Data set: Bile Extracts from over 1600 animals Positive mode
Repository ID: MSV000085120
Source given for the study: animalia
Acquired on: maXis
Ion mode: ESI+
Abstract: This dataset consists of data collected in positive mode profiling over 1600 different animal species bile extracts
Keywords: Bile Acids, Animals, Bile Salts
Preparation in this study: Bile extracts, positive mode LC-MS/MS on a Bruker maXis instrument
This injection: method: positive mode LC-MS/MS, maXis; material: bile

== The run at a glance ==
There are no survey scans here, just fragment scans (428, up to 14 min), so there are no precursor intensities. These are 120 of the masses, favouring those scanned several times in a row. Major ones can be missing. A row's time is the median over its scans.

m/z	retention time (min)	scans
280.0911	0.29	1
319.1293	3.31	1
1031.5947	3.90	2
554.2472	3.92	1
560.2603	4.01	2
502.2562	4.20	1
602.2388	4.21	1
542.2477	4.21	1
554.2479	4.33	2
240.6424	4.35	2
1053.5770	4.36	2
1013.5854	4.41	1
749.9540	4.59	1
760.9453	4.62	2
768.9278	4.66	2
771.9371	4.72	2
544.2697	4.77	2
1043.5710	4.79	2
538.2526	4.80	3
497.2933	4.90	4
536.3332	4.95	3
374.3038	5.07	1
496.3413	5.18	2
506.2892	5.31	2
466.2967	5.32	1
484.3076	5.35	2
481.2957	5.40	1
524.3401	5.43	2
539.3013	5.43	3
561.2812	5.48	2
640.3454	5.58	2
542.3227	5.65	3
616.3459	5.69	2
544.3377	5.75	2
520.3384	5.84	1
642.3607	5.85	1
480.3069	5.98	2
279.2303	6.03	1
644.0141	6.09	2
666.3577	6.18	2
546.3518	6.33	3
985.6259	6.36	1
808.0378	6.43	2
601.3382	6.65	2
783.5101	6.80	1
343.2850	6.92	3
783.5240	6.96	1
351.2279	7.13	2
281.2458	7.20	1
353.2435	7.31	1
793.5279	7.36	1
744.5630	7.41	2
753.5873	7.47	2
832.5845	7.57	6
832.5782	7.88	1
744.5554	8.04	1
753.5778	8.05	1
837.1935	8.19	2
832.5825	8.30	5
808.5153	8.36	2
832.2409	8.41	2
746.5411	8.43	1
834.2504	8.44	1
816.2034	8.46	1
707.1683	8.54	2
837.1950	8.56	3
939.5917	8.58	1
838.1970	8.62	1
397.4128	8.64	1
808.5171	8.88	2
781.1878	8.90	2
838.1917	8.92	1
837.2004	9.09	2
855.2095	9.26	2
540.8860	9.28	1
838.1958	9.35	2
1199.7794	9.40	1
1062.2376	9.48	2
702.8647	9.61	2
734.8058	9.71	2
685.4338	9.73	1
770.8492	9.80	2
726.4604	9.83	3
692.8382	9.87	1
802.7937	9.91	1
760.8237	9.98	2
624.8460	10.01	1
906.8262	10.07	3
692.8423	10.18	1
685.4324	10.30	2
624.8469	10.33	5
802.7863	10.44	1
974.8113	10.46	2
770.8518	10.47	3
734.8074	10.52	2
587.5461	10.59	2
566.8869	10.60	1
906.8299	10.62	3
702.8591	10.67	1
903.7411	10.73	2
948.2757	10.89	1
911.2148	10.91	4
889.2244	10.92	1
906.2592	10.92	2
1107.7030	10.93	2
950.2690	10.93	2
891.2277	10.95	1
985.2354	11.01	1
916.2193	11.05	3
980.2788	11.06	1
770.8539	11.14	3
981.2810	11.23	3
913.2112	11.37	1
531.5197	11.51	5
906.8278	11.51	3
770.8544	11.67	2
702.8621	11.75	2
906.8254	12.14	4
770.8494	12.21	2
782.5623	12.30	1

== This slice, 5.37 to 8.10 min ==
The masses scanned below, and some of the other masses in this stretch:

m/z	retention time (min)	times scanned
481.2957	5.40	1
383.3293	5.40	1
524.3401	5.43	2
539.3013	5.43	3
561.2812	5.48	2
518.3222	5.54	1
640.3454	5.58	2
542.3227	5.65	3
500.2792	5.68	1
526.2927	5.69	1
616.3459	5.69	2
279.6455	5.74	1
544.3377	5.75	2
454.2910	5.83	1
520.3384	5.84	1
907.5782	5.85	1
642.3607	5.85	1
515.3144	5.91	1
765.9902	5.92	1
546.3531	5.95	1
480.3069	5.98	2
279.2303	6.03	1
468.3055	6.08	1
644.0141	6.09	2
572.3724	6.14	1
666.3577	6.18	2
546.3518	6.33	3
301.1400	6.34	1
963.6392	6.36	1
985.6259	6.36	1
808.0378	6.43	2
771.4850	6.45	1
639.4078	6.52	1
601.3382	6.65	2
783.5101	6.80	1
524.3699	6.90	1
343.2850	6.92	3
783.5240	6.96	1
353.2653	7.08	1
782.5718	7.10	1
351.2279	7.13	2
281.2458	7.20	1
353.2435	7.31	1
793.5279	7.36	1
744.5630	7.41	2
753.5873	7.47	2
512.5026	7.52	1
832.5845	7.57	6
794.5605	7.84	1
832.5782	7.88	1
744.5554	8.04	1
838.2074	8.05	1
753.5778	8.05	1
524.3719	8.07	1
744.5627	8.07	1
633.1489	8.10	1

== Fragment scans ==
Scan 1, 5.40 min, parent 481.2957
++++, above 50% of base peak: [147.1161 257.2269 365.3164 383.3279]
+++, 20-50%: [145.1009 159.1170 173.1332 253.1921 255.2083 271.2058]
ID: C27H45O5S+; most likely C27H48O7S as [M+H-2H2O]+. No structure assigned. (p = 0.82) Likely class: Steroids and steroid derivatives.

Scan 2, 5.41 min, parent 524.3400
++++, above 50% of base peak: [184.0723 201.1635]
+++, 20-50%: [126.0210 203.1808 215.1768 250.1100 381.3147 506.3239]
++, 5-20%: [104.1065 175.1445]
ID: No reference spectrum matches. No confident formula. Fragments with one fitting formula: 104.1065 C5H14NO+. Commonly read as 104.1065 (choline), though other structures fit.

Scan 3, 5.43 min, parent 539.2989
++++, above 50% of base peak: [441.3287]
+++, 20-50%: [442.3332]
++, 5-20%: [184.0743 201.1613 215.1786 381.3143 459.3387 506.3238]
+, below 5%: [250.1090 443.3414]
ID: Ion formula probably C27H48NaO7S+. This scan alone may not settle the call. Much of the strong signal is not assigned to this ion.

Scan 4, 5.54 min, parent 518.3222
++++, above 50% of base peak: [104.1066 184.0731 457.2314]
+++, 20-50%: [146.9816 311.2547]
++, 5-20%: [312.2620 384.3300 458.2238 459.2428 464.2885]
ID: C26H49NO7P+; most likely C26H48NO7P as [M+H]+. No structure assigned. (p = 0.79) Likely class: Glycerophospholipids.

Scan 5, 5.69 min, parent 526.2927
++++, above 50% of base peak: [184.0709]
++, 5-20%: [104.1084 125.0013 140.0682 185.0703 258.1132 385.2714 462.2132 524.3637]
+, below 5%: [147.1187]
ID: The ion is C27H45NO7P+. This scan alone may not settle the call.

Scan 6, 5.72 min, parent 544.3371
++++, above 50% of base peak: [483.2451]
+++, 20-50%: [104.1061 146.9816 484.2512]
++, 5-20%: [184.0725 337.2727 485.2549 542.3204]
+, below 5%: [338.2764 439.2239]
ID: Ion formula probably C28H51NO7P+. Much of the strong signal is not assigned to this ion.

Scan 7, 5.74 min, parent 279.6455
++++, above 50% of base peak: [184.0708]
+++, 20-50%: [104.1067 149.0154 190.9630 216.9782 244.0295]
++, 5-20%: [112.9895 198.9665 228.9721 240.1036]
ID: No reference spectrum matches. No confident formula.

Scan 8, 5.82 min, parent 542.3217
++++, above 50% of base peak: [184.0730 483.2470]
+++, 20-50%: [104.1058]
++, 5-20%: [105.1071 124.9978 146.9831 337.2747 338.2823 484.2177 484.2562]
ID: The ion is C26H50NNaO7P+. (p = 0.93) Likely class: Glycerophospholipids. This scan alone may not settle the call.

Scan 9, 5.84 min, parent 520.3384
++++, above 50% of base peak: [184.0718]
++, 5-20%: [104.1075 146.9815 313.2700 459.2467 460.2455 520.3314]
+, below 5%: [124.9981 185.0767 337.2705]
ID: A weak lead: LPC 18:2, C26H50NO7P, [M+H]+. (p = 0.54)

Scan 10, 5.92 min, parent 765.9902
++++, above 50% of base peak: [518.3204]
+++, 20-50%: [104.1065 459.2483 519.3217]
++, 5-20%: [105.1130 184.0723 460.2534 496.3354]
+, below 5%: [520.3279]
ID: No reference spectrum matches. No confident formula. Fragments with one fitting formula: 105.1130 C3H13N4+, 104.1065 C5H14NO+. Commonly read as 104.1065 (choline), though other structures fit.

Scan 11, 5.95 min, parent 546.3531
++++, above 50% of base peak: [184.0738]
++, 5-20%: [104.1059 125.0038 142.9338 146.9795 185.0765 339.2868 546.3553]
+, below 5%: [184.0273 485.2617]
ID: A weak lead: LPC 20:3, C28H52NO7P, [M+H]+. (p = 0.69)

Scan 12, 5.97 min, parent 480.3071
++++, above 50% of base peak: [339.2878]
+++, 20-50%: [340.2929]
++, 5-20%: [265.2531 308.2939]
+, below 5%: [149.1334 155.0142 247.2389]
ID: lysophosphatidylethanolamine; LPE 18:1; C23H46NO7P; [M+H]+. Double-bond position and branching are not determined.

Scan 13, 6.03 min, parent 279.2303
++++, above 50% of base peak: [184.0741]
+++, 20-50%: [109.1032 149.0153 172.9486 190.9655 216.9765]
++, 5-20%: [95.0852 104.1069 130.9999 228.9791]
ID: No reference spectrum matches. No confident formula. Fragments with one fitting formula: 95.0852 C7H11+.

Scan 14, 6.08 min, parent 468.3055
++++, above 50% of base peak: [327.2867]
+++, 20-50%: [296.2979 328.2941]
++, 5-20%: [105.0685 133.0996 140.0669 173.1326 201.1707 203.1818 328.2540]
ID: Fragments are those of a lysophosphatidylethanolamine. Mass fits LPE 17:0, C22H46NO7P, as [M+H]+.

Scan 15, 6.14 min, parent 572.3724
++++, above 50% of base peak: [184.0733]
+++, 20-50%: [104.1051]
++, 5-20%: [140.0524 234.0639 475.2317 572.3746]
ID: Ion formula probably C30H55NO7P+. (p = 0.74)

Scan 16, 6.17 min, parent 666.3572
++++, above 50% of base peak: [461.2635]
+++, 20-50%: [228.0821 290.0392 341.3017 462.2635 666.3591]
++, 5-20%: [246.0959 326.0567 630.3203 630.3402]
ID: C29H58NNaO12P+; most likely C29H58NO12P as [M+Na]+. No structure assigned. (p = 0.93). Likely class: Glycerophospholipids.
Structure candidates for C29H58NO12P [M+Na]+, most likely first:
  18% CCCCCCCCCCCCCCCCCC(=O)OCC(O)COP(=O)(O)OCCNCC1(O)OCC(O)C(O)C1O
  13% CCCCCCCCCCCCCCCCCC(=O)OCC(O)COP(=O)(O)OCCNC1OC(CO)C(O)C(O)C1O (in silico)
  6% CCCCCCCCCCCCCCCCCC(=O)OC(CO)COP(=O)(O)OCCNCC1(O)OCC(O)C(O)C1O
  3% CCCCCCCCCCCCCCCCCC(=O)OCC(O)COP(=O)(O)OCCNC(C=O)C(O)C(O)C(O)CO (in silico)
  60% something else

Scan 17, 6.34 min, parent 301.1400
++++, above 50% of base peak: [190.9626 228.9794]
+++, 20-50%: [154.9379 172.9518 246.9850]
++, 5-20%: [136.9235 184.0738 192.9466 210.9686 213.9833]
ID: Ion formula probably C16H22NaO4+. This ion alone may not settle the call. Much of the strong signal is not assigned to this ion.

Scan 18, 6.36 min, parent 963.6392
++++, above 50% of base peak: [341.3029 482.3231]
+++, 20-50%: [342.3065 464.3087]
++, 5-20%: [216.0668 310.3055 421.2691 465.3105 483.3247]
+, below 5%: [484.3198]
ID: The ion is C46H97N2O14P2+. (p = 0.95) Likely class: Glycerophospholipids.

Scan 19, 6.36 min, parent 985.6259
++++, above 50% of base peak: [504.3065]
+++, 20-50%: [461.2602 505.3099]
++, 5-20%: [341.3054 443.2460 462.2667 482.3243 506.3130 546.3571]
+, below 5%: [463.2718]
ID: Ion formula probably C46H96N2NaO14P2+. (p = 0.78)

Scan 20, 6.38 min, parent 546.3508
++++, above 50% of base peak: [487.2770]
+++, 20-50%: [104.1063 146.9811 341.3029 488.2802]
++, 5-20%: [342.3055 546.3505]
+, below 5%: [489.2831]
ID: Lipid LPC 18:0 (C26H54NO7P, [M+Na]+), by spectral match. Belongs to lysophosphatidylcholine.

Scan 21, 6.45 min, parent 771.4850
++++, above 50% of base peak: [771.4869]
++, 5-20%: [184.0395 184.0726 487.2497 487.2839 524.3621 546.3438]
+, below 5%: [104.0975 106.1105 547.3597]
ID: A weak lead: PS 34:5, C40H68NO10P, [M+NH4]+. This scan alone may not settle the call. (p = 0.68)

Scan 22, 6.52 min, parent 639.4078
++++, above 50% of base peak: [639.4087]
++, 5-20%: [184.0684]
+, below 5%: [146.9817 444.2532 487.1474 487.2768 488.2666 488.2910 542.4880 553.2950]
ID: Ion formula probably C33H60NaO10+. This scan alone may not settle the call.

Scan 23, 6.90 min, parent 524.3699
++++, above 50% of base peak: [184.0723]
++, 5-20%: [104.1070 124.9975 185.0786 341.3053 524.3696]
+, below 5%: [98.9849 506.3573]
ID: lysophosphatidylcholine; LPC 18:0; C26H54NO7P; [M+H]+. Branching and the place of the chain on the backbone are not determined.

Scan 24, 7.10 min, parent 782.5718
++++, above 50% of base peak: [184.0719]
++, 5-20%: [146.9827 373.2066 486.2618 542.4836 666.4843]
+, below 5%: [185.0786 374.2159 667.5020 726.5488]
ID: Probably PC 36:4, C44H80NO8P, as [M+H]+. This scan alone may not settle the call. (p = 0.72)

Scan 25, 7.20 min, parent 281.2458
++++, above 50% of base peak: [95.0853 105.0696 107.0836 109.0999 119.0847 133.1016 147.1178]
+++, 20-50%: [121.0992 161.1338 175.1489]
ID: The ion is C18H33O2+. This scan alone may not settle the call.

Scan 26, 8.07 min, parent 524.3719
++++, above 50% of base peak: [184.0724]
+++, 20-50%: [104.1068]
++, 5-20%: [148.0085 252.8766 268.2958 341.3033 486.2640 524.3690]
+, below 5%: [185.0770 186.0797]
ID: LPC 18:0, C26H54NO7P, [M+H]+; lysophosphatidylcholine by its class-specific fragments. Branching and the place of the chain on the backbone are not determined.

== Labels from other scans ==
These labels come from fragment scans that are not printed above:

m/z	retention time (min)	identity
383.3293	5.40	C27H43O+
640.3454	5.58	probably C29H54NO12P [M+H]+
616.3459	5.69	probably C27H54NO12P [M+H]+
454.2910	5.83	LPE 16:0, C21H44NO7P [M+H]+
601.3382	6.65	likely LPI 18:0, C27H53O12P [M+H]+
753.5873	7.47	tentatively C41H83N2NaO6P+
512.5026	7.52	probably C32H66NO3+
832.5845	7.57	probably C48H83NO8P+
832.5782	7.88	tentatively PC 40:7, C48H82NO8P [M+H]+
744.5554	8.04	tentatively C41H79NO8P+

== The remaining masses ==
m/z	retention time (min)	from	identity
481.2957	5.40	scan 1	probably C27H48O7S [M+H-2H2O]+
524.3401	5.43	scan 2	no label
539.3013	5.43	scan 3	tentatively C27H48NaO7S+ (the spectrum may be mixed)
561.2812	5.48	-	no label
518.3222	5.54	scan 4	probably C26H48NO7P [M+H]+
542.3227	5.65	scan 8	probably C26H50NNaO7P+
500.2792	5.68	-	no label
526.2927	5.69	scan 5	probably C27H45NO7P+
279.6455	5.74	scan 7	no label
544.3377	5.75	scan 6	tentatively C28H51NO7P+ (the spectrum may be mixed)
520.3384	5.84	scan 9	tentatively LPC 18:2, C26H50NO7P [M+H]+
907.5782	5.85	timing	probably [2M+H]+ of the molecule that gives 454.2910 (LPE 16:0)
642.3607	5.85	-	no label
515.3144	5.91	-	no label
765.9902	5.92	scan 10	no label
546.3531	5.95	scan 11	tentatively LPC 20:3, C28H52NO7P [M+H]+
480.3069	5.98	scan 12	LPE 18:1, C23H46NO7P [M+H]+
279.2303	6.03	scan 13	no label
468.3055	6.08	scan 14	LPE 17:0, C22H46NO7P [M+H]+
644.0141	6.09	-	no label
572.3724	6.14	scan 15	tentatively C30H55NO7P+
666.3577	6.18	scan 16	probably C29H58NO12P [M+Na]+
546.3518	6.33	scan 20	putatively LPC 18:0, C26H54NO7P [M+Na]+
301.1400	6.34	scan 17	tentatively C16H22NaO4+ (the spectrum may be mixed)
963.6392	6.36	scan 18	C46H97N2O14P2+
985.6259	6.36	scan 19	tentatively C46H96N2NaO14P2+
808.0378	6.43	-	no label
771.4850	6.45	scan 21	tentatively PS 34:5, C40H68NO10P [M+NH4]+
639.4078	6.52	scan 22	tentatively C33H60NaO10+
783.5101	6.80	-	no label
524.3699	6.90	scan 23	LPC 18:0, C26H54NO7P [M+H]+
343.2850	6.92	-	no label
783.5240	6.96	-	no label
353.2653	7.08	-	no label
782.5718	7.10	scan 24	likely PC 36:4, C44H80NO8P [M+H]+
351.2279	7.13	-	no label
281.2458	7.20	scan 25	probably C18H33O2+
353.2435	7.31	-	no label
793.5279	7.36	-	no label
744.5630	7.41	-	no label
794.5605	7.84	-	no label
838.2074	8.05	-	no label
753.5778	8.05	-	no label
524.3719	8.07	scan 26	LPC 18:0, C26H54NO7P [M+H]+
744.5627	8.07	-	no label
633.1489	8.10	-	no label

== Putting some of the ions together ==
- At 5.83 min, 2 masses probably come from one molecule, LPE 16:0 (C21H44NO7P): 454.2910 [M+H]+ and 907.5782 [2M+H]+.